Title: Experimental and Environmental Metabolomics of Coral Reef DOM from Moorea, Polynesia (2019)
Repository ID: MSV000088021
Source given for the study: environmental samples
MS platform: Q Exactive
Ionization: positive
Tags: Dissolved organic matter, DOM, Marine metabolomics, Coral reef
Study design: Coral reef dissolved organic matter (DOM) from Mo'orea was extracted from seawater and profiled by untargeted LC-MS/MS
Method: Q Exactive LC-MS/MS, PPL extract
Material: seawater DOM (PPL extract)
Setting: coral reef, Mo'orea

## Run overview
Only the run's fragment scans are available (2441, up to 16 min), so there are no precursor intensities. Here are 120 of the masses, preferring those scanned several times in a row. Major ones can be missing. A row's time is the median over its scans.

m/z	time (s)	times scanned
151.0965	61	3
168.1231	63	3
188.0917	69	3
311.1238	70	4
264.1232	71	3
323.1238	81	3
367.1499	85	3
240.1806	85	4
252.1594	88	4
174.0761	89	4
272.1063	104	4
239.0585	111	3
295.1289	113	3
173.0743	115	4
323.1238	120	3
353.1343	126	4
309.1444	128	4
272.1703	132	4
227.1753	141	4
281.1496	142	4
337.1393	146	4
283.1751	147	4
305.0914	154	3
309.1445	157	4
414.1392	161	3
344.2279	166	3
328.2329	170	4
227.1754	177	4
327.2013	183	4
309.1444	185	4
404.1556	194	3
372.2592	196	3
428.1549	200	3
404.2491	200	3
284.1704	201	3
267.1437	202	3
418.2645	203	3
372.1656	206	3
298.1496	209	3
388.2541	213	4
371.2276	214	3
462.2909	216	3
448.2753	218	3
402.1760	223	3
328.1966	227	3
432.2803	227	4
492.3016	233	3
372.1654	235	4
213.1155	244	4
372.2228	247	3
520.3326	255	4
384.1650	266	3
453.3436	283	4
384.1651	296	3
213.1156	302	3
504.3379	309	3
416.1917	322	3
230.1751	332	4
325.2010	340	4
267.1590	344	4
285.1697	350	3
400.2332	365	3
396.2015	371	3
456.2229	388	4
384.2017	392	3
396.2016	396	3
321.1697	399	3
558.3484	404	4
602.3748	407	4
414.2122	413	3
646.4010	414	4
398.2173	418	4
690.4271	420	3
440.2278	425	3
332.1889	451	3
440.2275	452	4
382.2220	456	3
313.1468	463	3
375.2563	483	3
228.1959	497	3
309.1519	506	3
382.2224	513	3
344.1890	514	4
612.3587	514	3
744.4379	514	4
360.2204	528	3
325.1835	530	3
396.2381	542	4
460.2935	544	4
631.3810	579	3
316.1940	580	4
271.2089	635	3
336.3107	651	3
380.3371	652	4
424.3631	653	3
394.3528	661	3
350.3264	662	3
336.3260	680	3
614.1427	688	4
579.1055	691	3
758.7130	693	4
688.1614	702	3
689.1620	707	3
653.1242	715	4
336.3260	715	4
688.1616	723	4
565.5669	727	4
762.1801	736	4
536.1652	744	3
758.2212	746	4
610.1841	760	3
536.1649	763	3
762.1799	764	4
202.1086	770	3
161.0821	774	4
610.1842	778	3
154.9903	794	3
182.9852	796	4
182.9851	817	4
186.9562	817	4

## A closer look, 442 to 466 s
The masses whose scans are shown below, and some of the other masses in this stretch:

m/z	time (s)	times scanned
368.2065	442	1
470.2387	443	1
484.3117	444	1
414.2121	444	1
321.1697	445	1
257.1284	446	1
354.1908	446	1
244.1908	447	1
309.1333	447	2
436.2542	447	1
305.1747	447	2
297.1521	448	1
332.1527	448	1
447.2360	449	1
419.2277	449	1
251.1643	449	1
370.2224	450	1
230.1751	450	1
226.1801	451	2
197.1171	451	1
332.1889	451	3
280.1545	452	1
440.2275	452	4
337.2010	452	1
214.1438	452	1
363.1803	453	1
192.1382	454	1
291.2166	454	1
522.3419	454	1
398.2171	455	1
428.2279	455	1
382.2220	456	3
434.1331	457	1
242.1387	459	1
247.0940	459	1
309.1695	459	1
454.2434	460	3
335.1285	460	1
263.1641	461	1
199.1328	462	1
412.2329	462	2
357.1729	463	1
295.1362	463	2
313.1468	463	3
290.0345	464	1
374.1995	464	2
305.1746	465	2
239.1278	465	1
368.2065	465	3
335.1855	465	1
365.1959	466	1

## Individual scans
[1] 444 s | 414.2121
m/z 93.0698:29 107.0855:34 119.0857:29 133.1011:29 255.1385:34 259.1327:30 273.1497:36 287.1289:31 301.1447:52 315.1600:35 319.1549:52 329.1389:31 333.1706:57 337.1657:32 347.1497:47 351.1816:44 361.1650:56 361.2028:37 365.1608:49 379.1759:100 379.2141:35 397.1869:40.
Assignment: Likely formula C20H28O8 ([M+NH4]+, ion C20H32NO8+).
Assigned peaks:
  397.1869 C20H29O8+ (NH3 lost)
  379.1759 C20H27O7+ (H2O + NH3 lost)
  361.1650 C20H25O6+ (2 H2O + NH3 lost)
  347.1497 C19H23O6+
  337.1657 C18H25O6+ (C2H7NO2 lost)
  333.1706 C19H25O5+
  329.1389 C19H21O5+
  319.1549 C18H23O5+
  315.1600 C19H23O4+
  255.1385 C17H19O2+
  133.1011 C10H13+
  119.0857 C9H11+
  107.0855 C8H11+
  93.0698 C7H9+

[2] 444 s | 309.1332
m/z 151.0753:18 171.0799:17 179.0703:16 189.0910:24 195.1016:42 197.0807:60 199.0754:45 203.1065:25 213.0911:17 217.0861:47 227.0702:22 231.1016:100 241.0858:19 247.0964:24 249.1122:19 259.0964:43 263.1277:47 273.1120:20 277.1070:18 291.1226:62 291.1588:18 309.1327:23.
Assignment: Likely formula C16H20O6 ([M+H]+, ion C16H21O6+). Class: Prenol lipids.
Assigned peaks:
  309.1327 precursor
  291.1226 C16H19O5+ (H2O lost)
  277.1070 C15H17O5+ (CH4O lost)
  273.1120 C16H17O4+ (2 H2O lost)
  263.1277 C15H19O4+ (CH2O2 lost)
  259.0964 C15H15O4+
  249.1122 C14H17O4+ (C2H4O2 lost)
  247.0964 C14H15O4+ (C2H6O2 lost)
  241.0858 C15H13O3+
  231.1016 C14H15O3+ (C2H6O3 lost)
  227.0702 C14H11O3+
  217.0861 C13H13O3+ (C3H8O3 lost)
  213.0911 C14H13O2+
  203.1065 C13H15O2+ (C3H6O4 lost)
  199.0754 C13H11O2+
  197.0807 C10H13O4+ (C6H8O2 lost)
  195.1016 C11H15O3+ (C5H6O3 lost)
  189.0910 C12H13O2+ (C4H8O4 lost)
  179.0703 C10H11O3+ (C6H10O3 lost)
  171.0799 C12H11O+ (C4H10O5 lost)
  151.0753 C9H11O2+ (C7H10O4 lost)

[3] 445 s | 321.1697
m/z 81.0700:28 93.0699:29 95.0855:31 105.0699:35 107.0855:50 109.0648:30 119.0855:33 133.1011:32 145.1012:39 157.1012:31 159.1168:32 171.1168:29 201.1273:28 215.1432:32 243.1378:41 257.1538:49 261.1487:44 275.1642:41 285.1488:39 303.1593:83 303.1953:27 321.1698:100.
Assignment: Likely formula C18H24O5 ([M+H]+, ion C18H25O5+).
Assigned peaks:
  321.1698 precursor
  303.1593 C18H23O4+ (H2O lost)
  285.1488 C18H21O3+ (2 H2O lost)
  275.1642 C17H23O3+ (CH2O2 lost)
  261.1487 C16H21O3+ (C2H4O2 lost)
  257.1538 C17H21O2+ (CH2O2 + H2O lost)
  243.1378 C16H19O2+ (C2H6O3 lost)
  215.1432 C15H19O+ (C3H6O4 lost)
  201.1273 C14H17O+ (C4H8O4 lost)
  171.1168 C13H15+ (C5H10O5 lost)
  159.1168 C12H15+ (C6H10O5 lost)
  157.1012 C12H13+ (C6H12O5 lost)
  145.1012 C11H13+ (C7H12O5 lost)
  133.1011 C10H13+ (C8H12O5 lost)
  119.0855 C9H11+
  109.0648 C7H9O+
  107.0855 C8H11+
  105.0699 C8H9+
  95.0855 C7H11+
  93.0699 C7H9+
  81.0700 C6H9+

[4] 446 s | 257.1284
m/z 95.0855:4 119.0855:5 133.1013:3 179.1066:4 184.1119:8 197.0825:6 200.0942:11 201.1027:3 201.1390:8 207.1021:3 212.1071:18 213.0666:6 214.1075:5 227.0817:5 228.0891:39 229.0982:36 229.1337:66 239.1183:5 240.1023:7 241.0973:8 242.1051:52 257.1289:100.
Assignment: The ion is C15H17N2O2+.
Assigned peaks:
  257.1289 precursor
  242.1051 C14H14N2O2+•
  241.0973 C14H13N2O2+ (CH4 lost)
  240.1023 C15H14NO2+ (NH3 lost)
  239.1183 C15H15N2O+ (H2O lost)
  229.1337 C14H17N2O+ (CO lost)
  229.0982 C13H13N2O2+ (C2H4 lost)
  228.0891 C13H12N2O2+•
  227.0817 C13H11N2O2+ (C2H6 lost)
  213.0666 C12H9N2O2+ (C3H8 lost)
  212.1071 C14H14NO+ (CH3NO lost)
  201.1390 C13H17N2+ (C2O2 lost)
  201.1027 C12H13N2O+ (C3H4O lost)
  200.0942 C12H12N2O+•
  184.1119 C13H14N+ (C2H3NO2 lost)
  179.1066 C11H15O2+ (C4H2N2 lost)
  133.1013 C10H13+ (C5H4N2O2 lost)
  119.0855 C9H11+ (C6H6N2O2 lost)
  95.0855 C7H11+ (C8H6N2O2 lost)

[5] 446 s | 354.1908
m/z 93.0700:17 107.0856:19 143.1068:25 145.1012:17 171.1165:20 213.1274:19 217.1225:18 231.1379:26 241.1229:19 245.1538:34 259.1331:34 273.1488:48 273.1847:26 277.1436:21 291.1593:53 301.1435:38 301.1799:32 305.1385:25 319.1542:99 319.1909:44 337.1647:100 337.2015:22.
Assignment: Likely formula C18H24O6 ([M+NH4]+, ion C18H28NO6+).
Assigned peaks:
  337.1647 C18H25O6+ (NH3 lost)
  319.1542 C18H23O5+ (H2O + NH3 lost)
  305.1385 C17H21O5+
  301.1435 C18H21O4+ (2 H2O + NH3 lost)
  291.1593 C17H23O4+ (CH5NO2 lost)
  277.1436 C16H21O4+ (C2H7NO2 lost)
  273.1488 C17H21O3+
  259.1331 C16H19O3+
  245.1538 C16H21O2+ (C2H7NO4 lost)
  241.1229 C16H17O2+
  231.1379 C15H19O2+ (C3H9NO4 lost)
  217.1225 C14H17O2+ (C4H11NO4 lost)
  213.1274 C15H17O+
  171.1165 C13H15+ (C5H13NO6 lost)
  145.1012 C11H13+
  143.1068 C8H15O2+
  107.0856 C8H11+
  93.0700 C7H9+

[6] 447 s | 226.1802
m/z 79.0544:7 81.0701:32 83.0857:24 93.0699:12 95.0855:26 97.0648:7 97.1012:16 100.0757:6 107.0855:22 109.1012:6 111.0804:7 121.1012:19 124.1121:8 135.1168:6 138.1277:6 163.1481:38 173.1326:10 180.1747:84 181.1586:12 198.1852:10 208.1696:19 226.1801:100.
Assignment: Level 3: related to the [M+H-H2O]+ ion of Brassylic acid, O=C(O)CCCCCCCCCCCC(=O)O, with +HN -O (-0.9840 Da). Ion formula C13H24NO2+. Most simply O replaced by NH (such as acid to amide), position undetermined. Treat the relationship as a lead only.
Assigned peaks:
  226.1801 precursor
  208.1696 C13H22NO+ (H2O lost)
  181.1586 C12H21O+ (CH3NO lost)
  180.1747 C12H22N+ (CH2O2 lost)
  173.1326 C13H17+ (2 H2O + NH3 lost)
  163.1481 C12H19+ (CH5NO2 lost)
  138.1277 C9H16N+ (C4H8O2 lost)
  135.1168 C10H15+ (C3H9NO2 lost)
  124.1121 C8H14N+ (C5H10O2 lost)
  121.1012 C9H13+ (C4H11NO2 lost)
  111.0804 C7H11O+ (C6H13NO lost)
  109.1012 C8H13+ (C5H11NO2 lost)
  107.0855 C8H11+ (C5H13NO2 lost)
  100.0757 C5H10NO+ (C8H14O lost)
  97.1012 C7H13+ (C6H11NO2 lost)
  97.0648 C6H9O+ (C7H15NO lost)
  95.0855 C7H11+ (C6H13NO2 lost)
  93.0699 C7H9+ (C6H15NO2 lost)
  83.0857 C6H11+ (C7H13NO2 lost)
  81.0701 C6H9+ (C7H15NO2 lost)
  79.0544 C6H7+ (C7H17NO2 lost)

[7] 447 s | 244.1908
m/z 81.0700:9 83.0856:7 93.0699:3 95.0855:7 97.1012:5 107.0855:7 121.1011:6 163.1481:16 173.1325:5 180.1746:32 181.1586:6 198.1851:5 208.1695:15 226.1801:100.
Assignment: Likely formula C13H25NO3 ([M+H]+, ion C13H26NO3+). Class: Fatty Acyls.
Assigned peaks:
  226.1801 C13H24NO2+ (H2O lost)
  208.1695 C13H22NO+ (2 H2O lost)
  198.1851 C12H24NO+ (CH2O2 lost)
  181.1586 C12H21O+ (CH5NO2 lost)
  180.1746 C12H22N+ (CH2O2 + H2O lost)
  173.1325 C13H17+
  163.1481 C12H19+
  121.1011 C9H13+
  107.0855 C8H11+
  97.1012 C7H13+ (C6H13NO3 lost)
  95.0855 C7H11+ (C6H15NO3 lost)
  83.0856 C6H11+ (C7H15NO3 lost)
  81.0700 C6H9+ (C7H17NO3 lost)
Ranked candidates for C13H25NO3 [M+H]+:
  13-amino-13-oxotridecanoic acid, NC(=O)CCCCCCCCCCCC(=O)O (in silico): 0.21
  other: 0.79

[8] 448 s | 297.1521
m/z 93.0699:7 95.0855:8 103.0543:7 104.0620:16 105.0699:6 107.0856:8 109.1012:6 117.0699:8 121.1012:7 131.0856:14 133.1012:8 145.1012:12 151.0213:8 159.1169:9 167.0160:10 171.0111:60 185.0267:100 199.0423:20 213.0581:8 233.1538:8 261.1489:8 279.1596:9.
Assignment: The ion is C16H25O3S+.
Assigned peaks:
  261.1489 C16H21O3+
  233.1538 C15H21O2+ (CH4OS lost)
  213.0581 C10H13O3S+ (C6H12 lost)
  199.0423 C9H11O3S+ (C7H14 lost)
  185.0267 C8H9O3S+ (C8H16 lost)
  171.0111 C7H7O3S+ (C9H18 lost)
  167.0160 C8H7O2S+ (C8H18O lost)
  159.1169 C12H15+ (C4H10O3S lost)
  151.0213 C8H7OS+ (C8H18O2 lost)
  145.1012 C11H13+ (C5H12O3S lost)
  133.1012 C10H13+ (C6H12O3S lost)
  131.0856 C10H11+ (C6H14O3S lost)
  121.1012 C9H13+ (C7H12O3S lost)
  117.0699 C9H9+ (C7H16O3S lost)
  109.1012 C8H13+ (C8H12O3S lost)
  107.0856 C8H11+ (C8H14O3S lost)
  105.0699 C8H9+ (C8H16O3S lost)
  104.0620 C8H8+•
  103.0543 C8H7+ (C8H18O3S lost)
  95.0855 C7H11+
  93.0699 C7H9+

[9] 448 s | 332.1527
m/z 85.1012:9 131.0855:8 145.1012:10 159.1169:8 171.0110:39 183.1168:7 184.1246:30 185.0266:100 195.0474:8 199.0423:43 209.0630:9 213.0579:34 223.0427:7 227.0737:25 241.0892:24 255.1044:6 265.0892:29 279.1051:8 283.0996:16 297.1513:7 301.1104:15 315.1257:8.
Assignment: Ion formula probably C15H26NO5S+.
Assigned peaks:
  315.1257 C15H23O5S+ (NH3 lost)
  301.1104 C14H21O5S+ (CH5N lost)
  283.0996 C14H19O4S+
  279.1051 C15H19O3S+ (2 H2O + NH3 lost)
  265.0892 C14H17O3S+
  255.1044 C13H19O3S+ (C2H7NO2 lost)
  241.0892 C12H17O3S+ (C3H9NO2 lost)
  227.0737 C11H15O3S+ (C4H11NO2 lost)
  213.0579 C10H13O3S+ (C5H13NO2 lost)
  199.0423 C9H11O3S+ (C6H15NO2 lost)
  185.0266 C8H9O3S+ (C7H17NO2 lost)
  184.1246 C14H16+•
  183.1168 C14H15+
  171.0110 C7H7O3S+ (C8H19NO2 lost)
  159.1169 C12H15+
  145.1012 C11H13+
  131.0855 C10H11+
  85.1012 C6H13+

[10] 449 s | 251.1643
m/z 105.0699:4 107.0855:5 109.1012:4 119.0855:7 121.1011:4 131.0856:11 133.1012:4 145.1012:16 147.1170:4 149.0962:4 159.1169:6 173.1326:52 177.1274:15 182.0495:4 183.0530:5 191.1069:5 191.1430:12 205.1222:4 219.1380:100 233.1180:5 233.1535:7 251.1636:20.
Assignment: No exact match. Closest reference: Methyl jasmonate, CCC=CCC1C(=O)CCC1CC(=O)OC ([M+H]+ 225.1485), shifted by +26.0157 (+C2H2). Formula C15H22O3, [M+H]+. Suggests C2H2 more (two carbons and a double bond). The scaffold is a hypothesis.
Assigned peaks:
  251.1636 precursor
  233.1535 C15H21O2+ (H2O lost)
  219.1380 C14H19O2+ (CH4O lost)
  191.1430 C13H19O+ (C2H4O2 lost)
  191.1069 C12H15O2+ (C3H8O lost)
  177.1274 C12H17O+ (C3H6O2 lost)
  173.1326 C13H17+ (C2H6O3 lost)
  159.1169 C12H15+ (C3H8O3 lost)
  149.0962 C10H13O+ (C5H10O2 lost)
  147.1170 C11H15+ (C4H8O3 lost)
  145.1012 C11H13+ (C4H10O3 lost)
  133.1012 C10H13+ (C5H10O3 lost)
  131.0856 C10H11+ (C5H12O3 lost)
  121.1011 C9H13+ (C6H10O3 lost)
  119.0855 C9H11+ (C6H12O3 lost)
  109.1012 C8H13+ (C7H10O3 lost)
  107.0855 C8H11+ (C7H12O3 lost)
  105.0699 C8H9+ (C7H14O3 lost)

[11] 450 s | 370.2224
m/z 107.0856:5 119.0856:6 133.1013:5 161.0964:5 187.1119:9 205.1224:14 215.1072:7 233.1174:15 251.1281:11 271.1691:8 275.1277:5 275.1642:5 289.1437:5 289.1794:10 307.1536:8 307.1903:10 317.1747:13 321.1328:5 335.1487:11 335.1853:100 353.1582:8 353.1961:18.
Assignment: Likely formula C19H28O6 ([M+NH4]+, ion C19H32NO6+).
Assigned peaks:
  353.1961 C19H29O6+ (NH3 lost)
  335.1853 C19H27O5+ (H2O + NH3 lost)
  317.1747 C19H25O4+ (2 H2O + NH3 lost)
  307.1903 C18H27O4+ (CH5NO2 lost)
  307.1536 C17H23O5+
  289.1794 C18H25O3+
  289.1437 C17H21O4+
  275.1642 C17H23O3+
  275.1277 C16H19O4+
  271.1691 C18H23O2+
  251.1281 C14H19O4+ (C5H13NO2 lost)
  205.1224 C13H17O2+ (C6H15NO4 lost)
  187.1119 C13H15O+
  161.0964 C11H13O+
  133.1013 C10H13+
  119.0856 C9H11+
  107.0856 C8H11+

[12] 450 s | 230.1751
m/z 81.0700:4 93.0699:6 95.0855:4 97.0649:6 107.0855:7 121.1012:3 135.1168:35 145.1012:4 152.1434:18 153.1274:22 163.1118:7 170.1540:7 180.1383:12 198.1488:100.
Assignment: Likely formula C12H23NO3 ([M+H]+, ion C12H24NO3+). Class: Fatty Acyls.
Assigned peaks:
  198.1488 C11H20NO2+ (CH4O lost)
  180.1383 C11H18NO+
  170.1540 C10H20NO+ (C2H4O2 lost)
  163.1118 C11H15O+
  153.1274 C10H17O+ (C2H7NO2 lost)
  152.1434 C10H18N+ (C2H6O3 lost)
  135.1168 C10H15+
  107.0855 C8H11+
  97.0649 C6H9O+ (C6H15NO2 lost)
  93.0699 C7H9+
  81.0700 C6H9+ (C6H15NO3 lost)

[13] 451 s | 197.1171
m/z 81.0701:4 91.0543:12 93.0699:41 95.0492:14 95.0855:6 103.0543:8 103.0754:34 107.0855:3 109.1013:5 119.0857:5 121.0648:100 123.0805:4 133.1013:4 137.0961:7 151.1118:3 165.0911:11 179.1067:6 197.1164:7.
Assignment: The ion is C11H17O3+.
Assigned peaks:
  197.1164 precursor
  179.1067 C11H15O2+ (H2O lost)
  165.0911 C10H13O2+ (CH4O lost)
  137.0961 C9H13O+ (C2H4O2 lost)
  121.0648 C8H9O+ (C3H8O2 lost)
  119.0857 C9H11+ (C2H6O3 lost)
  109.1013 C8H13+ (C3H4O3 lost)
  103.0754 C5H11O2+ (C6H6O lost)
  103.0543 C8H7+
  95.0855 C7H11+ (C4H6O3 lost)
  95.0492 C6H7O+ (C5H10O2 lost)
  93.0699 C7H9+ (C4H8O3 lost)
  91.0543 C7H7+ (C4H10O3 lost)

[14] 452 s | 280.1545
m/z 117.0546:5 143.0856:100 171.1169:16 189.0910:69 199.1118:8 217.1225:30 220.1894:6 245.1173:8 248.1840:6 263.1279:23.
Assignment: Likely formula C15H18O4 ([M+NH4]+, ion C15H22NO4+).
Assigned peaks:
  263.1279 C15H19O4+ (NH3 lost)
  245.1173 C15H17O3+ (H2O + NH3 lost)
  217.1225 C14H17O2+ (CH5NO2 lost)
  199.1118 C14H15O+
  189.0910 C12H13O2+ (C3H9NO2 lost)
  171.1169 C13H15+ (C2H7NO4 lost)
  143.0856 C11H11+ (C4H11NO4 lost)
  117.0546 C5H9O3+ (C10H13NO lost)

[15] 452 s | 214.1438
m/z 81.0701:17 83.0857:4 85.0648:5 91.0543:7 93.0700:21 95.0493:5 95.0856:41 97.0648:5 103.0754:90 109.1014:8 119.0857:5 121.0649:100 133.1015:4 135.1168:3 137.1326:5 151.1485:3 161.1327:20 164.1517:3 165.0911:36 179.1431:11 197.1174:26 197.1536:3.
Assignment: The ion is C11H20NO3+. Class: Phenol ethers.
Assigned peaks:
  197.1174 C11H17O3+ (NH3 lost)
  165.0911 C10H13O2+
  137.1326 C10H17+ (CH3NO3 lost)
  133.1015 C10H13+
  121.0649 C8H9O+
  119.0857 C9H11+
  109.1014 C8H13+ (C3H7NO3 lost)
  103.0754 C5H11O2+ (C6H9NO lost)
  97.0648 C6H9O+ (C5H11NO2 lost)
  95.0856 C7H11+ (C4H9NO3 lost)
  95.0493 C6H7O+ (C5H13NO2 lost)
  93.0700 C7H9+ (C4H11NO3 lost)
  91.0543 C7H7+
  85.0648 C5H9O+ (C6H11NO2 lost)
  83.0857 C6H11+ (C5H9NO3 lost)
  81.0701 C6H9+ (C5H11NO3 lost)

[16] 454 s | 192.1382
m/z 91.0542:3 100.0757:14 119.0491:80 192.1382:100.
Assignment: DEET, CCN(CC)C(=O)c1cccc(C)c1; C12H17NO, [M+H]+. No standard was run. Class: Benzene and substituted derivatives.
Assigned peaks:
  192.1382 precursor
  119.0491 C8H7O+ (*C(=O)c1cccc(C)c1)
  100.0757 C5H10NO+ (*C(=O)N(CC)CC)
Ranked candidates for C12H17NO [M+H]+:
  DEET, CCN(CC)C(=O)c1cccc(C)c1: 0.94
  other: 0.06

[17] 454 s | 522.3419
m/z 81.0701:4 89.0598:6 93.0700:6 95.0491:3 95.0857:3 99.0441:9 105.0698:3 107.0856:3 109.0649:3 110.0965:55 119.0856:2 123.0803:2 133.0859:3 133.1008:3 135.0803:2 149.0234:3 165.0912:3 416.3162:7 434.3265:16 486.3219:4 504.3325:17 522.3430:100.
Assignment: The ion is C29H48NO7+.
Assigned peaks:
  522.3430 precursor
  504.3325 C29H46NO6+ (H2O lost)
  486.3219 C29H44NO5+ (2 H2O lost)
  434.3265 C26H44NO4+ (C3H4O3 lost)
  416.3162 C26H42NO3+ (C3H6O4 lost)
  165.0912 C10H13O2+
  149.0234 C8H5O3+
  135.0803 C9H11O+
  133.1008 C10H13+
  123.0803 C8H11O+
  119.0856 C9H11+
  110.0965 C7H12N+
  109.0649 C7H9O+
  107.0856 C8H11+
  105.0698 C8H9+
  99.0441 C5H7O2+
  95.0857 C7H11+
  95.0491 C6H7O+
  93.0700 C7H9+
  81.0701 C6H9+

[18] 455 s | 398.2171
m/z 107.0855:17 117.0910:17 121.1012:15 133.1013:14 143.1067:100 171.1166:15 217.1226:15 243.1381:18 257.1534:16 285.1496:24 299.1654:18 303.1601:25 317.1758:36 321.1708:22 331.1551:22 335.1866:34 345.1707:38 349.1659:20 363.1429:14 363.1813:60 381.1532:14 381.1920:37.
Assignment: Likely formula C20H28O7 ([M+NH4]+, ion C20H32NO7+).
Assigned peaks:
  381.1920 C20H29O7+ (NH3 lost)
  363.1813 C20H27O6+ (H2O + NH3 lost)
  345.1707 C20H25O5+ (2 H2O + NH3 lost)
  331.1551 C19H23O5+
  317.1758 C19H25O4+
  303.1601 C18H23O4+
  257.1534 C17H21O2+
  217.1226 C14H17O2+ (C6H15NO5 lost)
  171.1166 C13H15+
  143.1067 C8H15O2+
  133.1013 C10H13+
  121.1012 C9H13+
  117.0910 C6H13O2+
  107.0855 C8H11+

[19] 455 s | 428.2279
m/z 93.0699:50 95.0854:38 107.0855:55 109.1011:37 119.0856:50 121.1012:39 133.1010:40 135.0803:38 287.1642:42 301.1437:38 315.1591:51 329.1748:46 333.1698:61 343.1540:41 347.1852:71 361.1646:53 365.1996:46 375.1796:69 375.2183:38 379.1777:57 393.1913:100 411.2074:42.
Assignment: Likely formula C21H30O8 ([M+NH4]+, ion C21H34NO8+).
Assigned peaks:
  393.1913 C21H29O7+ (H2O + NH3 lost)
  375.1796 C21H27O6+ (2 H2O + NH3 lost)
  361.1646 C20H25O6+
  347.1852 C20H27O5+
  343.1540 C20H23O5+
  333.1698 C19H25O5+
  329.1748 C20H25O4+
  315.1591 C19H23O4+
  301.1437 C18H21O4+
  287.1642 C18H23O3+
  135.0803 C9H11O+
  133.1010 C10H13+
  121.1012 C9H13+
  119.0856 C9H11+
  109.1011 C8H13+
  107.0855 C8H11+
  95.0854 C7H11+
  93.0699 C7H9+

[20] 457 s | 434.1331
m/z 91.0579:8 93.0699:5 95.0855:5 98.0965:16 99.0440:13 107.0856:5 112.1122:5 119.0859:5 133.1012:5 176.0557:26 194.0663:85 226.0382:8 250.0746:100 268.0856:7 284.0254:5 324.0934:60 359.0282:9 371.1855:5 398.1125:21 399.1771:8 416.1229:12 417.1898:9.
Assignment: Mass differences fit H2O to 416.1229, 2 H2O to 398.1125. Low-mass fragments fit 99.0440 C5H7O2+, 98.0965 C6H12N+, 95.0855 C7H11+, 93.0699 C7H9+.

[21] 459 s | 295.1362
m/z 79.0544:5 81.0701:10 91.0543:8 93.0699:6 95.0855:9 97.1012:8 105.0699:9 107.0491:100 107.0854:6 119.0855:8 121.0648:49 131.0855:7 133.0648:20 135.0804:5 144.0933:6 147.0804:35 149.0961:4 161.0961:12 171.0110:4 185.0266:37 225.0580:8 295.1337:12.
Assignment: The ion is C16H23O3S+. May be an in-source fragment.
Assigned peaks:
  295.1337 precursor
  225.0580 C11H13O3S+ (C5H10 lost)
  185.0266 C8H9O3S+ (C8H14 lost)
  171.0110 C7H7O3S+ (C9H16 lost)
  161.0961 C11H13O+ (C5H10O2S lost)
  149.0961 C10H13O+ (C6H10O2S lost)
  147.0804 C10H11O+ (C6H12O2S lost)
  135.0804 C9H11O+ (C7H12O2S lost)
  133.0648 C9H9O+ (C7H14O2S lost)
  131.0855 C10H11+ (C6H12O3S lost)
  121.0648 C8H9O+ (C8H14O2S lost)
  119.0855 C9H11+ (C7H12O3S lost)
  107.0854 C8H11+ (C8H12O3S lost)
  107.0491 C7H7O+ (C9H16O2S lost)
  105.0699 C8H9+ (C8H14O3S lost)
  97.1012 C7H13+ (C9H10O3S lost)
  95.0855 C7H11+
  93.0699 C7H9+
  91.0543 C7H7+
  81.0701 C6H9+
  79.0544 C6H7+

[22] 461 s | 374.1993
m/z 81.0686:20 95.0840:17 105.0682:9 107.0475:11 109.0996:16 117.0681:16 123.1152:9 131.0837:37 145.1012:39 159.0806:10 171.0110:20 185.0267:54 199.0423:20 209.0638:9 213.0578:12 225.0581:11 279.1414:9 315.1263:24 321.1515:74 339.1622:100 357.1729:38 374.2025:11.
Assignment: Likely formula C18H28O5S ([M+NH4]+, ion C18H32NO5S+).
Assigned peaks:
  374.2025 precursor
  357.1729 C18H29O5S+ (NH3 lost)
  339.1622 C18H27O4S+ (H2O + NH3 lost)
  321.1515 C18H25O3S+ (2 H2O + NH3 lost)
  315.1263 C15H23O5S+ (C3H9N lost)
  279.1414 C16H23O2S+
  213.0578 C10H13O3S+ (C8H19NO2 lost)
  199.0423 C9H11O3S+ (C9H21NO2 lost)
  185.0267 C8H9O3S+ (C10H23NO2 lost)
  171.0110 C7H7O3S+
  159.0806 C11H11O+
  145.1012 C11H13+

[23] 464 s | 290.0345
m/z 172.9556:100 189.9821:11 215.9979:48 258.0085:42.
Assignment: Likely formula C12H13Cl2NO3 ([M+H]+, ion C12H14Cl2NO3+). Class: Benzene and substituted derivatives.
Assigned peaks:
  258.0085 C11H10Cl2NO2+ (CH4O lost)
  215.9979 C9H8Cl2NO+ (C3H6O2 lost)
  189.9821 C7H6Cl2NO+ (C5H8O2 lost)
  172.9556 C7H3Cl2O+ (C5H11NO2 lost)
Ranked candidates for C12H13Cl2NO3 [M+H]+:
  methyl 3-[(2,4-dichlorobenzoyl)amino]butanoate, COC(=O)CC(C)NC(=O)c1ccc(Cl)cc1Cl: 0.11
  methyl 3-[(2,6-dichlorobenzoyl)amino]butanoate, COC(=O)CC(C)NC(=O)c1c(Cl)cccc1Cl: 0.09
  other: 0.80

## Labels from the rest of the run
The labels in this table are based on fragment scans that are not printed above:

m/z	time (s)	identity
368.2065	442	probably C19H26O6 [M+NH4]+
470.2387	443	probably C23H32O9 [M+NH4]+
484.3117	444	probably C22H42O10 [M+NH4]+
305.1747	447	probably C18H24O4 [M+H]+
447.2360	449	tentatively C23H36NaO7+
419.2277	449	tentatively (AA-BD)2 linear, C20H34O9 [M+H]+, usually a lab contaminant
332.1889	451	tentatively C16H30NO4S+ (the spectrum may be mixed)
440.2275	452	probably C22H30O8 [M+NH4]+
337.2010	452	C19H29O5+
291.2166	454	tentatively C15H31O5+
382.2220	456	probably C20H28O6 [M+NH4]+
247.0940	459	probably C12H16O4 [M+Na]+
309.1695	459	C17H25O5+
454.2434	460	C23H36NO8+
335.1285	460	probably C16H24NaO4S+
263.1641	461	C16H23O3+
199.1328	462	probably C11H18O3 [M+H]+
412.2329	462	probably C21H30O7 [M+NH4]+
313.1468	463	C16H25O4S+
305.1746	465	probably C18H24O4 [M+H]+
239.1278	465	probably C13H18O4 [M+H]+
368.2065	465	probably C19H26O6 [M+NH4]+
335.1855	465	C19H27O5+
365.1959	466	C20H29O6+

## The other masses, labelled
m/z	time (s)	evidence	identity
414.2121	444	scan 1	probably C20H28O8 [M+NH4]+
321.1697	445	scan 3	probably C18H24O5 [M+H]+
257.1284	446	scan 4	C15H17N2O2+
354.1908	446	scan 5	probably C18H24O6 [M+NH4]+
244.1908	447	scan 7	probably C13H25NO3 [M+H]+
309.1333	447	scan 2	probably C16H20O6 [M+H]+
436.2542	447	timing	probably [M+NH4]+ of the molecule that gives 419.2277 (tentatively (AA-BD)2 linear), usually a lab contaminant
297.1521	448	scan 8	C16H25O3S+
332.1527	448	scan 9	tentatively C15H26NO5S+
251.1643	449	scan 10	probably C15H22O3 [M+H]+
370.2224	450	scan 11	probably C19H28O6 [M+NH4]+
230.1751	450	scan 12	probably C12H23NO3 [M+H]+
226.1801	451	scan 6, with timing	probably [M+H-H2O]+ of the molecule that gives 244.1908 (C13H25NO3)
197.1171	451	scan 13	C11H17O3+
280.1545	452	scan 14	probably C15H18O4 [M+NH4]+
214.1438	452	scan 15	C11H20NO3+
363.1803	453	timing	probably [M+H-H2O]+ of the molecule that gives 398.2171 (C20H28O7)
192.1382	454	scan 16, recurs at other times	DEET, C12H17NO [M+H]+ (perhaps background, or a peak's tail)
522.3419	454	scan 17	C29H48NO7+
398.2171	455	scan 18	probably C20H28O7 [M+NH4]+
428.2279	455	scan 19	probably C21H30O8 [M+NH4]+
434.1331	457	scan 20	no label
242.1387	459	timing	probably [M+NH4]+ of the molecule that gives 247.0940 (C12H16O4)
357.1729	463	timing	probably [M+H]+ of the molecule that gives 374.1995 (C18H28O5S)
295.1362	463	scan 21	probably C16H23O3S+
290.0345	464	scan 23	probably C12H13Cl2NO3 [M+H]+
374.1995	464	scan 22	probably C18H28O5S [M+NH4]+

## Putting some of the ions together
- At 447 s, 2 masses probably come from one molecule, C13H25NO3: 244.1908 [M+H]+ and 226.1801 [M+H-H2O]+.
- At 449 s, 2 masses probably come from one molecule, tentatively (AA-BD)2 linear (C20H34O9), usually a lab contaminant: 419.2277 [M+H]+ and 436.2542 [M+NH4]+.
- At 455 s, 2 masses probably come from one molecule, C20H28O7: 398.2171 [M+NH4]+ and 363.1803 [M+H-H2O]+.
- At 459 s, 2 masses probably come from one molecule, C12H16O4: 247.0940 [M+Na]+ and 242.1387 [M+NH4]+.
- At 464 s, 2 masses probably come from one molecule, C18H28O5S: 374.1995 [M+NH4]+ and 357.1729 [M+H]+.